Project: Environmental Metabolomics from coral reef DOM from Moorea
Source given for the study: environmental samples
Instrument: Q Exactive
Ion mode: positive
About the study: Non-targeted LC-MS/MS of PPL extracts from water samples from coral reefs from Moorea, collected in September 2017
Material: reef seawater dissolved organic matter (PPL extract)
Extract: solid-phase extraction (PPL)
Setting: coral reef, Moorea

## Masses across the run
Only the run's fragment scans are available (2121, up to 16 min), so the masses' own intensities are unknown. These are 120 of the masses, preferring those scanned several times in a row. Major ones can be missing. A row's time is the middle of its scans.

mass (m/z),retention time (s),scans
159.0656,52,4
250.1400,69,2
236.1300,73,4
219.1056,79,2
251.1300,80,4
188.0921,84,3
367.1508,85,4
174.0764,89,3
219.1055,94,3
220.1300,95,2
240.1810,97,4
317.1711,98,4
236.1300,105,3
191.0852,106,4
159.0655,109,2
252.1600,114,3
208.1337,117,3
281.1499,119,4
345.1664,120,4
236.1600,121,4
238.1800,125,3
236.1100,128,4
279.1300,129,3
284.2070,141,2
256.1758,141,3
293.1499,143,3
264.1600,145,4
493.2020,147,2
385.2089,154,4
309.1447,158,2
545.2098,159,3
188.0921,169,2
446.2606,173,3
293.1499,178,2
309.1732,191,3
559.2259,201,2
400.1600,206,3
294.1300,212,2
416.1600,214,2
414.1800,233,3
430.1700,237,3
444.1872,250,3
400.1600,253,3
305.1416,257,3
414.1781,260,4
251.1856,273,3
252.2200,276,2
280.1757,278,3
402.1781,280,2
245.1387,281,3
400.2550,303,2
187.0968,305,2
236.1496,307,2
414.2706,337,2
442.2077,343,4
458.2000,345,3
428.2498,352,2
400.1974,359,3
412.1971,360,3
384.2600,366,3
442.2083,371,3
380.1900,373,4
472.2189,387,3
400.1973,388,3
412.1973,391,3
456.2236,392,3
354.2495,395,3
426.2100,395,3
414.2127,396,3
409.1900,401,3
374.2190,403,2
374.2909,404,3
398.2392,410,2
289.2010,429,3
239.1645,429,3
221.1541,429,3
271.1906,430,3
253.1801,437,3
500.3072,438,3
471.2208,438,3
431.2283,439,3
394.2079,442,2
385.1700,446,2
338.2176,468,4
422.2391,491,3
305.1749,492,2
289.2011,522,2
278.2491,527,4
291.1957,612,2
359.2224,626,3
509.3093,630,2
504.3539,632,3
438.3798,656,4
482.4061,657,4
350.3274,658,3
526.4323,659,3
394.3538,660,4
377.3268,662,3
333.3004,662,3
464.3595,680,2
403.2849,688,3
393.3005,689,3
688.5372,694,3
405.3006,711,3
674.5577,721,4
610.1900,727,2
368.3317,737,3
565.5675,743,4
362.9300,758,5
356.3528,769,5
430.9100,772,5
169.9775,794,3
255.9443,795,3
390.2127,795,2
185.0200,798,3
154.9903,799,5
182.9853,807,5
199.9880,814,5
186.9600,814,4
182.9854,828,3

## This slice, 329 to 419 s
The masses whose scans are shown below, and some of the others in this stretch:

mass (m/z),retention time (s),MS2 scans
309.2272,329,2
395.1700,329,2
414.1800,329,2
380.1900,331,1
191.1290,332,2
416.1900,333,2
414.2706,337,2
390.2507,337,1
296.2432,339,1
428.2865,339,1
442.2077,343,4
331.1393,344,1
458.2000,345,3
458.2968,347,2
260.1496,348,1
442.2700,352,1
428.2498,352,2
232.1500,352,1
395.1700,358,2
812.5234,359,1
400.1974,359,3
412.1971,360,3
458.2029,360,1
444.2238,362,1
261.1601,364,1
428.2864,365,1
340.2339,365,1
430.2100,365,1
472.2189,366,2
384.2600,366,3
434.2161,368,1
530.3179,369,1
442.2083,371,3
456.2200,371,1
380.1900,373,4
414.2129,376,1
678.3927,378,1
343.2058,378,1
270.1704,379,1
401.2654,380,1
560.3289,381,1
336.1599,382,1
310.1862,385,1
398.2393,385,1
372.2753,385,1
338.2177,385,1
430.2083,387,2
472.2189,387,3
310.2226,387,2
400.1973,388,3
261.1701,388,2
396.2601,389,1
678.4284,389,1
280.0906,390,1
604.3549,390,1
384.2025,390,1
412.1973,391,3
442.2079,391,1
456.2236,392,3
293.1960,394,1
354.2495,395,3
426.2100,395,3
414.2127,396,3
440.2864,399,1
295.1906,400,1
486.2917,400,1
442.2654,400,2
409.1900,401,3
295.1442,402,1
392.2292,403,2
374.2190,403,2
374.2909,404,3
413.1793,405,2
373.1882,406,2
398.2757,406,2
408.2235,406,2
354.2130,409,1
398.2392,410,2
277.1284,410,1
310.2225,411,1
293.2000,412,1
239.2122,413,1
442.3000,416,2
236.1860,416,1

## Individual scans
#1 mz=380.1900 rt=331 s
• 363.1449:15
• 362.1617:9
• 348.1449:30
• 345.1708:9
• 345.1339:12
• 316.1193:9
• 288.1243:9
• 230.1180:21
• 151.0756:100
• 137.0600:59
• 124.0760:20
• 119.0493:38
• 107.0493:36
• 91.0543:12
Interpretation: Small ions: 124.0760 C7H10NO+, 107.0493 C7H7O+, 91.0543 C7H7+. Candidate ion formulas, none certain: C20H30NO4S+, score 0.31.

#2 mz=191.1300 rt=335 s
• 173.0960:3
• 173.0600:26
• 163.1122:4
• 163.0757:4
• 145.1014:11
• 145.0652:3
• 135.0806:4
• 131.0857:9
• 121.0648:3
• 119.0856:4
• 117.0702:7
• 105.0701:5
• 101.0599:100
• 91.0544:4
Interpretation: Small ions: 145.1014 C11H13+, 131.0857 C10H11+, 117.0702 C9H9+.

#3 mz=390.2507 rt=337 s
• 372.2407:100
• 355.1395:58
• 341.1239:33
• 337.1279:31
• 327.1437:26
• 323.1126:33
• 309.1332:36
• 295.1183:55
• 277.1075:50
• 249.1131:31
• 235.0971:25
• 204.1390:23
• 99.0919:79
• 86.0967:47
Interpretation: The ion is C20H32N5O3+. A better scan would help confirm this.

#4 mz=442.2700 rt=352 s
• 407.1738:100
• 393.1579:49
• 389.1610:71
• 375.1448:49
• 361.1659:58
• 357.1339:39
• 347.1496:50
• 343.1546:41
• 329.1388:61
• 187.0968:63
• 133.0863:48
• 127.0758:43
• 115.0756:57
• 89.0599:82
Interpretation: Small ions: 133.0863 C6H13O3+, 127.0758 C7H11O2+, 115.0756 C6H11O2+, 89.0599 C4H9O2+.

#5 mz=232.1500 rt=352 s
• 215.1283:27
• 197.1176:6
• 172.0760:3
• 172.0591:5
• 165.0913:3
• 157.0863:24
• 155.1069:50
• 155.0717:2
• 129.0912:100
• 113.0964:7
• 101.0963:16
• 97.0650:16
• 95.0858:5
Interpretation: Small ions: 113.0964 C7H13O+, 101.0963 C6H13O+, 97.0650 C6H9O+, 95.0858 C7H11+.

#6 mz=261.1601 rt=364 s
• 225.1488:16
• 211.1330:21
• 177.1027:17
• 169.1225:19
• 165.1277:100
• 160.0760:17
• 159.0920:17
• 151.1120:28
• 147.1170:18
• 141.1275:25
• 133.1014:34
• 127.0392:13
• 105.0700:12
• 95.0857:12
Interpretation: C15H21N2O2+; most likely C15H20N2O2 as [M+H]+. No structure assigned. A better scan would help confirm this.
Annotated peaks: 177.1027 C10H13N2O+; 169.1225 C10H17O2+; 165.1277 C11H17O+; 160.0760 C10H10NO+; 159.0920 C10H11N2+; 151.1120 C10H15O+; 147.1170 C11H15+; 141.1275 C9H17O+; 133.1014 C10H13+; 105.0700 C8H9+; 95.0857 C7H11+

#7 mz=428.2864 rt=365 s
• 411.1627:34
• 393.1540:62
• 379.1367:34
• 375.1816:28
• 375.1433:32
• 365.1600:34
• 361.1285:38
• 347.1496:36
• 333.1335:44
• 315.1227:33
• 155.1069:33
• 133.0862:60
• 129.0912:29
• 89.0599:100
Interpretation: C19H42NO9+; most likely C19H38O9 as [M+NH4]+. No structure assigned. Much of the strong signal is not assigned to this ion.

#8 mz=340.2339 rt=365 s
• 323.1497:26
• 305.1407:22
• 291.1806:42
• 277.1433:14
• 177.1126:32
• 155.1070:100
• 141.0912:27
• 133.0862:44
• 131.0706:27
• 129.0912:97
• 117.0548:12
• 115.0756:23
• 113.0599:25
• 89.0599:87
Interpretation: C15H34NO7+; most likely C15H30O7 as [M+NH4]+. No structure assigned. A better scan would help confirm this.
Annotated peaks: 291.1806 C14H27O6+; 177.1126 C8H17O4+; 155.1070 C9H15O2+; 141.0912 C8H13O2+; 133.0862 C6H13O3+; 131.0706 C6H11O3+; 129.0912 C7H13O2+; 117.0548 C5H9O3+; 115.0756 C6H11O2+; 113.0599 C6H9O2+; 89.0599 C4H9O2+

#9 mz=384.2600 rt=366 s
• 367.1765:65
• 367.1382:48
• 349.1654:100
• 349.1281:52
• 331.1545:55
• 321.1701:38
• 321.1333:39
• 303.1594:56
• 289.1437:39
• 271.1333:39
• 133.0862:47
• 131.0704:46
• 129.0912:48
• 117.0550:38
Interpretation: Small ions: 133.0862 C6H13O3+, 131.0704 C6H11O3+, 129.0912 C7H13O2+, 117.0550 C5H9O3+.

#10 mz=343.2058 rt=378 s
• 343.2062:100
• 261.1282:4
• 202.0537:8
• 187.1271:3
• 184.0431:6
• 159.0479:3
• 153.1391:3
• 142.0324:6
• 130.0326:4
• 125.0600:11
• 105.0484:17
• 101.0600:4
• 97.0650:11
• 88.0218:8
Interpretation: Ion formula probably C17H31N2O3S+.
Annotated peaks: 343.2062 C17H31N2O3S+ (precursor); 261.1282 C11H21N2O3S+; 202.0537 C8H12NO3S+; 187.1271 C9H19N2S+; 184.0431 C8H10NO2S+; 159.0479 C7H11O2S+; 153.1391 C9H17N2+; 142.0324 C6H8NOS+; 130.0326 C5H8NOS+; 125.0600 C7H9O2+; 105.0484 C3H9N2S+; 101.0600 C5H9O2+; 97.0650 C6H9O+; 88.0218 C3H6NS+

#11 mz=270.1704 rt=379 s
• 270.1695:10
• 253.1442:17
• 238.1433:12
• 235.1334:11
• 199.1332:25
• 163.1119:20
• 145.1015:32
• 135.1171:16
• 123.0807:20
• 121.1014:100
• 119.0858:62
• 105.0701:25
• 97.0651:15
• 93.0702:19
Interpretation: The ion is C14H24NO4+.
Annotated peaks: 270.1695 C14H24NO4+ (precursor); 253.1442 C14H21O4+; 238.1433 C13H20NO3+; 235.1334 C14H19O3+; 199.1332 C11H19O3+; 163.1119 C11H15O+; 145.1015 C11H13+; 135.1171 C10H15+; 123.0807 C8H11O+; 121.1014 C9H13+; 119.0858 C9H11+; 105.0701 C8H9+; 97.0651 C6H9O+; 93.0702 C7H9+

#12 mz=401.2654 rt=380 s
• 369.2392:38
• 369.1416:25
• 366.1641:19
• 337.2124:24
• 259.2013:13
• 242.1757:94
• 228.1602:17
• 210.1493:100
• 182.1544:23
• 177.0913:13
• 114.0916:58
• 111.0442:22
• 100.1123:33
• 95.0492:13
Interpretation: C20H37N2O6+; most likely C20H36N2O6 as [M+H]+. No structure assigned. Likely class: Fatty Acyls.
Annotated peaks: 369.2392 C19H33N2O5+; 337.2124 C18H29N2O4+; 259.2013 C13H27N2O3+; 242.1757 C13H24NO3+; 228.1602 C12H22NO3+; 210.1493 C12H20NO2+; 182.1544 C11H20NO+; 177.0913 C11H13O2+; 114.0916 C6H12NO+; 111.0442 C6H7O2+; 100.1123 C6H14N+; 95.0492 C6H7O+

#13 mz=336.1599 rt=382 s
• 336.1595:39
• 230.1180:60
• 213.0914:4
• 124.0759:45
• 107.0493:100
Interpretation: The ion is C21H22NO3+.
Annotated peaks: 336.1595 C21H22NO3+ (precursor); 230.1180 C14H16NO2+; 124.0759 C7H10NO+; 107.0493 C7H7O+

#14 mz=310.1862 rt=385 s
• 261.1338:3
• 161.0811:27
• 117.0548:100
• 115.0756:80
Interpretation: Ion formula probably C13H28NO7+.
Annotated peaks: 161.0811 C7H13O4+; 117.0548 C5H9O3+; 115.0756 C6H11O2+

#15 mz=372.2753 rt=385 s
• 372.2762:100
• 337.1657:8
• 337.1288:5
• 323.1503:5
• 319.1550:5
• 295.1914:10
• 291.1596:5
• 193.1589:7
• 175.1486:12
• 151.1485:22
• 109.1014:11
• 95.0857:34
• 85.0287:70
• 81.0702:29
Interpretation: acylcarnitine; CAR 13:1;O; C20H37NO5; [M+H]+.
Annotated peaks: 372.2762 C20H38NO5+ (precursor); 295.1914 C17H27O4+; 193.1589 C13H21O+; 175.1486 C13H19+; 151.1485 C11H19+; 109.1014 C8H13+; 95.0857 C7H11+; 85.0287 C4H5O2+; 81.0702 C6H9+

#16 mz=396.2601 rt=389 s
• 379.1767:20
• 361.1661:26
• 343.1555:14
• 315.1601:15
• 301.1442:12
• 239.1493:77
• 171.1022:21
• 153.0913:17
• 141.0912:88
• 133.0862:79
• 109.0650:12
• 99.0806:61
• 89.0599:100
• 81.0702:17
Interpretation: C18H38NO8+; most likely C18H34O8 as [M+NH4]+. No structure assigned.
Annotated peaks: 239.1493 C10H23O6+; 171.1022 C9H15O3+; 153.0913 C9H13O2+; 141.0912 C8H13O2+; 133.0862 C6H13O3+; 109.0650 C7H9O+; 99.0806 C6H11O+; 89.0599 C4H9O2+; 81.0702 C6H9+

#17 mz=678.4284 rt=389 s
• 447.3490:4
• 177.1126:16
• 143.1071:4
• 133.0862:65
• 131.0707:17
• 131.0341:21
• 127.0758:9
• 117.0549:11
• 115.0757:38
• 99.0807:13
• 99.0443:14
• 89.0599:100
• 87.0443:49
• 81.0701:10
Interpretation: C30H64NO15+; most likely C30H60O15 as [M+NH4]+. No structure assigned.
Annotated peaks: 177.1126 C8H17O4+; 143.1071 C8H15O2+; 133.0862 C6H13O3+; 131.0707 C6H11O3+; 131.0341 C5H7O4+; 127.0758 C7H11O2+; 117.0549 C5H9O3+; 115.0757 C6H11O2+; 99.0807 C6H11O+; 99.0443 C5H7O2+; 89.0599 C4H9O2+; 87.0443 C4H7O2+; 81.0701 C6H9+

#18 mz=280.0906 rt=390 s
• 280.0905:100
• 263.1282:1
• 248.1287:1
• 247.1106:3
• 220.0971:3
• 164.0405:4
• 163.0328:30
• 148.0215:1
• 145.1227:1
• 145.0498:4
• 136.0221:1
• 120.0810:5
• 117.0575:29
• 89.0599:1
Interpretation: C16H14N3S+; most likely C16H13N3S as [M+H]+. No structure assigned. Likely class: Thioethers.
Annotated peaks: 280.0905 C16H14N3S+ (precursor); 164.0405 C8H8N2S+•; 163.0328 C8H7N2S+; 120.0810 C8H10N+; 117.0575 C8H7N+•

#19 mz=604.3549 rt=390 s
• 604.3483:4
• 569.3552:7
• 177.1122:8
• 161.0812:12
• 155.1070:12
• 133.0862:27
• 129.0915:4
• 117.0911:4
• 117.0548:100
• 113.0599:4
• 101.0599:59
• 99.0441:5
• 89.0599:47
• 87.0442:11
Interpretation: C26H54NO14+; most likely C26H50O14 as [M+NH4]+. No structure assigned.
Annotated peaks: 604.3483 C26H54NO14+ (precursor); 177.1122 C8H17O4+; 161.0812 C7H13O4+; 155.1070 C9H15O2+; 133.0862 C6H13O3+; 129.0915 C7H13O2+; 117.0548 C5H9O3+; 101.0599 C5H9O2+; 99.0441 C5H7O2+; 89.0599 C4H9O2+; 87.0442 C4H7O2+
Possible structures for C26H50O14 [M+NH4]+ (probability): 0.12 COC(=O)CCOCCOCCOCCOCCOCCOCCOCCOCCOCCOCCC(=O)OC; 0.09 CCOC(=O)CCOCCOCCOCCOCCOCCOCCOCCOCCOCCOCC(=O)OC; 0.03 COC(=O)COCCOCCOCCOCCOCCOCCOCCOCCOCCOCCOCC1CO1 (in silico); 0.76 other

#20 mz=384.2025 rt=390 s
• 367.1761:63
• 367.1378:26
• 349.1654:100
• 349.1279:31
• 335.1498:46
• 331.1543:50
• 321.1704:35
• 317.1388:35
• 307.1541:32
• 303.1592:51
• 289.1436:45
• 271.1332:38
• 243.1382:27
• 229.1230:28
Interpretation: C19H30NO7+; most likely C19H26O7 as [M+NH4]+. No structure assigned.
Annotated peaks: 367.1761 C19H27O7+; 349.1654 C19H25O6+; 335.1498 C18H23O6+; 331.1543 C19H23O5+; 321.1704 C18H25O5+; 317.1388 C18H21O5+; 307.1541 C17H23O5+; 303.1592 C18H23O4+; 289.1436 C17H21O4+; 271.1332 C17H19O3+; 243.1382 C16H19O2+

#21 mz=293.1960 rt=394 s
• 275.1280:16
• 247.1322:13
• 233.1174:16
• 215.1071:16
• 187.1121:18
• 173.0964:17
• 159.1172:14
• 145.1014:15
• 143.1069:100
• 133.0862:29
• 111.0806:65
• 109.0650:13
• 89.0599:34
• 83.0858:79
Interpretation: C14H29O6+; most likely C14H28O6 as [M+H]+. No structure assigned.
Annotated peaks: 159.1172 C12H15+; 145.1014 C11H13+; 143.1069 C8H15O2+; 133.0862 C6H13O3+; 111.0806 C7H11O+; 109.0650 C7H9O+; 89.0599 C4H9O2+; 83.0858 C6H11+
Possible structures for C14H28O6 [M+H]+ (probability): 0.10 COC(=O)CCCCCCOCCOCCOCCO (in silico); 0.90 other

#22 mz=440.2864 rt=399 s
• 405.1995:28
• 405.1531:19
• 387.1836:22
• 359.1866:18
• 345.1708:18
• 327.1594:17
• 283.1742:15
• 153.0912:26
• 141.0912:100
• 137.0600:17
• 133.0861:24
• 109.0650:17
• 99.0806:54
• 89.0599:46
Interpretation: C20H42NO9+; most likely C20H38O9 as [M+NH4]+. No structure assigned.

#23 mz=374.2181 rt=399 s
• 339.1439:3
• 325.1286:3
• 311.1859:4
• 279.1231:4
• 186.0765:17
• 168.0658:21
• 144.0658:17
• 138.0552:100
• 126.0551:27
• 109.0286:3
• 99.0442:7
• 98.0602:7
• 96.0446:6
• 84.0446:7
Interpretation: C18H32NO7+; most likely C18H31NO7 as [M+H]+. No structure assigned.
Annotated peaks: 186.0765 C8H12NO4+; 168.0658 C8H10NO3+; 144.0658 C6H10NO3+; 138.0552 C7H8NO2+; 126.0551 C6H8NO2+; 99.0442 C5H7O2+; 98.0602 C5H8NO+; 96.0446 C5H6NO+; 84.0446 C4H6NO+

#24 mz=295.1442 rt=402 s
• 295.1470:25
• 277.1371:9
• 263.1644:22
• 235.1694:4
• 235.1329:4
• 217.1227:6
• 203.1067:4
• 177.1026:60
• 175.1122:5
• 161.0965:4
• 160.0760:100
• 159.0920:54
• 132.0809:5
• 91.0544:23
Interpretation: C18H19N2O2+; most likely C18H18N2O2 as [M+H]+. No structure assigned.
Annotated peaks: 295.1470 C18H19N2O2+ (precursor); 217.1227 C14H17O2+; 203.1067 C13H15O2+; 177.1026 C10H13N2O+; 175.1122 C12H15O+; 160.0760 C10H10NO+; 159.0920 C10H11N2+; 132.0809 C9H10N+; 91.0544 C7H7+
Possible structures for C18H18N2O2 [M+H]+ (probability): 0.06 O=C(Cc1ccccc1)NCCc1c[nH]c2ccc(O)cc12 (in silico); 0.04 N-[2-(2-oxo-1,3-dihydroindol-3-yl)ethyl]-2-phenylacetamide, O=C(Cc1ccccc1)NCCC1C(=O)Nc2ccccc21; 0.90 other

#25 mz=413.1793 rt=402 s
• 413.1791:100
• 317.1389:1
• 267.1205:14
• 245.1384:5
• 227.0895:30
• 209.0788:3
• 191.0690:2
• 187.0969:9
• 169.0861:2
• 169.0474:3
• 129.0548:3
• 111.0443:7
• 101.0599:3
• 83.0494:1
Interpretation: C18H30NaO9+; most likely C18H30O9 as [M+Na]+. No structure assigned.
Annotated peaks: 413.1791 C18H30NaO9+ (precursor); 267.1205 C12H20NaO5+; 245.1384 C12H21O5+; 227.0895 C9H16NaO5+; 209.0788 C9H14NaO4+; 191.0690 C9H12NaO3+; 187.0969 C9H15O4+; 169.0861 C9H13O3+; 169.0474 C6H10NaO4+; 129.0548 C6H9O3+; 111.0443 C6H7O2+; 101.0599 C5H9O2+; 83.0494 C5H7O+

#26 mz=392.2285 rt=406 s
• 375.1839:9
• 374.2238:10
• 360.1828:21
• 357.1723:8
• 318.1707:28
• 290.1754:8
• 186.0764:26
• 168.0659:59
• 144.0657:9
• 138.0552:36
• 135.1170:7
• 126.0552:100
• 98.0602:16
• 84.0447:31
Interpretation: C18H34NO8+; most likely C18H33NO8 as [M+H]+. No structure assigned. Likely class: Organooxygen compounds.
Annotated peaks: 290.1754 C17H24NO3+; 186.0764 C8H12NO4+; 168.0659 C8H10NO3+; 144.0657 C6H10NO3+; 138.0552 C7H8NO2+; 135.1170 C10H15+; 126.0552 C6H8NO2+; 98.0602 C5H8NO+; 84.0447 C4H6NO+

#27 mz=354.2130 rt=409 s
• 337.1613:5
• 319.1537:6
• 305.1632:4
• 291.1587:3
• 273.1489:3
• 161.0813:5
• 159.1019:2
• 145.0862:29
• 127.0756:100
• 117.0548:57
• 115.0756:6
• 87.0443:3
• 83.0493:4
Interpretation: C15H32NO8+; most likely C15H28O8 as [M+NH4]+. No structure assigned.
Annotated peaks: 161.0813 C7H13O4+; 145.0862 C7H13O3+; 127.0756 C7H11O2+; 117.0548 C5H9O3+; 115.0756 C6H11O2+

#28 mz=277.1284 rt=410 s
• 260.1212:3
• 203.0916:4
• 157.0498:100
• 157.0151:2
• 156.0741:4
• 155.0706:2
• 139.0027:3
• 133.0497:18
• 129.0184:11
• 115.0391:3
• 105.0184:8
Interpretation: Level 2: Triethyl citrate | C12H20O7 | [M+H]+ | CCOC(=O)CC(O)(CC(=O)OCC)C(=O)OCC.
Annotated peaks: 203.0916 C9H15O5+; 157.0498 C7H9O4+; 133.0497 C5H9O4+; 129.0184 C5H5O4+; 115.0391 C5H7O3+; 105.0184 C3H5O4+

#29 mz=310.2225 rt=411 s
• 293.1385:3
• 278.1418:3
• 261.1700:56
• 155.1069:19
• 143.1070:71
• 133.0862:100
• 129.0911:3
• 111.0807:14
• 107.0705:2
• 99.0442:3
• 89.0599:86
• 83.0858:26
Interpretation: C14H32NO6+; most likely C14H28O6 as [M+NH4]+. No structure assigned.
Annotated peaks: 261.1700 C13H25O5+; 155.1069 C9H15O2+; 143.1070 C8H15O2+; 133.0862 C6H13O3+; 111.0807 C7H11O+; 89.0599 C4H9O2+; 83.0858 C6H11+

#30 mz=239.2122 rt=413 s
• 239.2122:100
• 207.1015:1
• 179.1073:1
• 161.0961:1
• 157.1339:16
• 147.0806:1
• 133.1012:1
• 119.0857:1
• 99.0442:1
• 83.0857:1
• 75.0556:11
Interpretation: C14H27N2O+; most likely C14H26N2O as [M+H]+. No structure assigned.
Annotated peaks: 239.2122 C14H27N2O+ (precursor); 157.1339 C8H17N2O+; 83.0857 C6H11+; 75.0556 C2H7N2O+

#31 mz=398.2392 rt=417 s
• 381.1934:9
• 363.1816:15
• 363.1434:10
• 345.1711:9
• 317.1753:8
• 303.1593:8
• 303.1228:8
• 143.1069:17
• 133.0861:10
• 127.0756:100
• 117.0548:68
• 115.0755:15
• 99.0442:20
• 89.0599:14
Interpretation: C17H36NO9+; most likely C17H32O9 as [M+NH4]+. No structure assigned. Likely class: Carboxylic acids and derivatives.
Annotated peaks: 143.1069 C8H15O2+; 133.0861 C6H13O3+; 127.0756 C7H11O2+; 117.0548 C5H9O3+; 115.0755 C6H11O2+; 99.0442 C5H7O2+; 89.0599 C4H9O2+

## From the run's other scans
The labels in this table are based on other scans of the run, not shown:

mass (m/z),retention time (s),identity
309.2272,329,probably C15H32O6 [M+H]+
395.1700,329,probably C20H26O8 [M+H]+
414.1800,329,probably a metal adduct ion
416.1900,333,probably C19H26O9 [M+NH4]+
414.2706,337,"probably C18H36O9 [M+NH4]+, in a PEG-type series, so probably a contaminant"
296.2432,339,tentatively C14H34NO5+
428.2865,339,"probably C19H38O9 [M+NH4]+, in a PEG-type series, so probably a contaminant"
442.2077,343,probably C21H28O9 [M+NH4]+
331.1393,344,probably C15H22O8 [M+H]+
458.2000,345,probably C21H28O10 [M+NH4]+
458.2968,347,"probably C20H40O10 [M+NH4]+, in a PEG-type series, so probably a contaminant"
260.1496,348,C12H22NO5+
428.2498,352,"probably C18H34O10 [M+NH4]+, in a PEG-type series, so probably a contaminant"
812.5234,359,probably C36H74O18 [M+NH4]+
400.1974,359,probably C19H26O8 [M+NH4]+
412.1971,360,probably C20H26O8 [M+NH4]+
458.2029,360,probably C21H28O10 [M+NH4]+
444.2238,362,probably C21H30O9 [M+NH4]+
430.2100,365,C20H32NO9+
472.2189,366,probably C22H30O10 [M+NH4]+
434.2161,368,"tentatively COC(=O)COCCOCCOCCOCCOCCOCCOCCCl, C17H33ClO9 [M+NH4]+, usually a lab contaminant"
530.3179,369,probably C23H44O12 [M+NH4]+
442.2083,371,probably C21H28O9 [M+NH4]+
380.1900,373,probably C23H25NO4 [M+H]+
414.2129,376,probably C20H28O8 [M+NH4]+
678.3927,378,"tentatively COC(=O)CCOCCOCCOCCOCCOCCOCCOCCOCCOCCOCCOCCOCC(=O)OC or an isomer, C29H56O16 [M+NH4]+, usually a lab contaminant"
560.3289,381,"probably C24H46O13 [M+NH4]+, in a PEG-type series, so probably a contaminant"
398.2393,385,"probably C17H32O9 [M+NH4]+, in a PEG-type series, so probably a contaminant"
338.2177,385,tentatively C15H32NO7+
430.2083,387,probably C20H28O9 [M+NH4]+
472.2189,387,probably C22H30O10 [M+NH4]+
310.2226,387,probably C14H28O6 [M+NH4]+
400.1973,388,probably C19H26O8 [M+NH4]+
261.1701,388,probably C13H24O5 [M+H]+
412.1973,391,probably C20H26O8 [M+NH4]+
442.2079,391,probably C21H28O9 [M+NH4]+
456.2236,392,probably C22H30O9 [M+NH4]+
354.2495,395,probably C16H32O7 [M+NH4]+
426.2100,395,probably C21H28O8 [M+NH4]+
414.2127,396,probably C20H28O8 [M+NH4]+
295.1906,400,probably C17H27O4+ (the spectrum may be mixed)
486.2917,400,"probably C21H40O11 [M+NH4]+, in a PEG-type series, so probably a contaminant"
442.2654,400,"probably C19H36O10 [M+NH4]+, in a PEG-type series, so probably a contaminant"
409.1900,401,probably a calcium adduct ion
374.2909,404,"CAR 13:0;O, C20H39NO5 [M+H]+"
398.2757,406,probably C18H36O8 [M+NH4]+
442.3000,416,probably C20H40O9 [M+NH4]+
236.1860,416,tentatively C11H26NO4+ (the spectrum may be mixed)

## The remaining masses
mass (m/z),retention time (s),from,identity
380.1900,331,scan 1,unknown
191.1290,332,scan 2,unknown
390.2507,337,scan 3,probably C20H32N5O3+
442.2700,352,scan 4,unknown
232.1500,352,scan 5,unknown
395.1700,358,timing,probably [M+H]+ of the molecule that gives 412.1971 (C20H26O8)
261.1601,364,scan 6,probably C15H20N2O2 [M+H]+
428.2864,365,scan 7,"probably C19H38O9 [M+NH4]+ (the spectrum may be mixed), in a PEG-type series, so probably a contaminant"
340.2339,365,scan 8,"probably C15H30O7 [M+NH4]+, in a PEG-type series, so probably a contaminant"
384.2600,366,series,"probably an ethoxylated polymer, in a series with steps of C2H4O"
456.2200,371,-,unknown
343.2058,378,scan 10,tentatively C17H31N2O3S+
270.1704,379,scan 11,C14H24NO4+
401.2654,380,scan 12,probably C20H36N2O6 [M+H]+
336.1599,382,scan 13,C21H22NO3+
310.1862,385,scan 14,"tentatively C13H28NO7+, in a PEG-type series, so probably a contaminant"
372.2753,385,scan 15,"CAR 13:1;O, C20H37NO5 [M+H]+"
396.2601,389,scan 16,probably C18H34O8 [M+NH4]+
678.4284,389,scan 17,probably C30H60O15 [M+NH4]+
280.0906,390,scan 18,probably C16H13N3S [M+H]+
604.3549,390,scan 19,"probably C26H50O14 [M+NH4]+, in a PEG-type series, so probably a contaminant"
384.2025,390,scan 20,probably C19H26O7 [M+NH4]+
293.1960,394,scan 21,probably C14H28O6 [M+H]+
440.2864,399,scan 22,probably C20H38O9 [M+NH4]+
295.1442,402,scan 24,probably C18H18N2O2 [M+H]+
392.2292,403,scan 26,probably C18H33NO8 [M+H]+
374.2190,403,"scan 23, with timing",probably [M+H-H2O]+ of the molecule that gives 392.2292 (C18H33NO8)
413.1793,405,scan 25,probably C18H30O9 [M+Na]+
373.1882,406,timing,probably [M+H-H2O]+ of the molecule that gives 413.1793 (C18H30O9)
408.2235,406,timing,probably [M+NH4]+ of the molecule that gives 413.1793 (C18H30O9)
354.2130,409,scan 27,"probably C15H28O8 [M+NH4]+, in a PEG-type series, so probably a contaminant"
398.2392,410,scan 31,"probably C17H32O9 [M+NH4]+, in a PEG-type series, so probably a contaminant"
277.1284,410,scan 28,"putatively Triethyl citrate, C12H20O7 [M+H]+, usually a lab contaminant"
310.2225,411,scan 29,probably C14H28O6 [M+NH4]+
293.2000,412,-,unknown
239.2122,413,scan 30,probably C14H26N2O [M+H]+

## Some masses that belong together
- At 360 s, 2 masses probably come from one molecule, C20H26O8: 412.1971 [M+NH4]+ and 395.1700 [M+H]+.
- At 403 s, 2 masses probably come from one molecule, C18H33NO8: 392.2292 [M+H]+ and 374.2190 [M+H-H2O]+.
- At 405 s, 3 masses probably come from one molecule, C18H30O9: 413.1793 [M+Na]+, 408.2235 [M+NH4]+ and 373.1882 [M+H-H2O]+.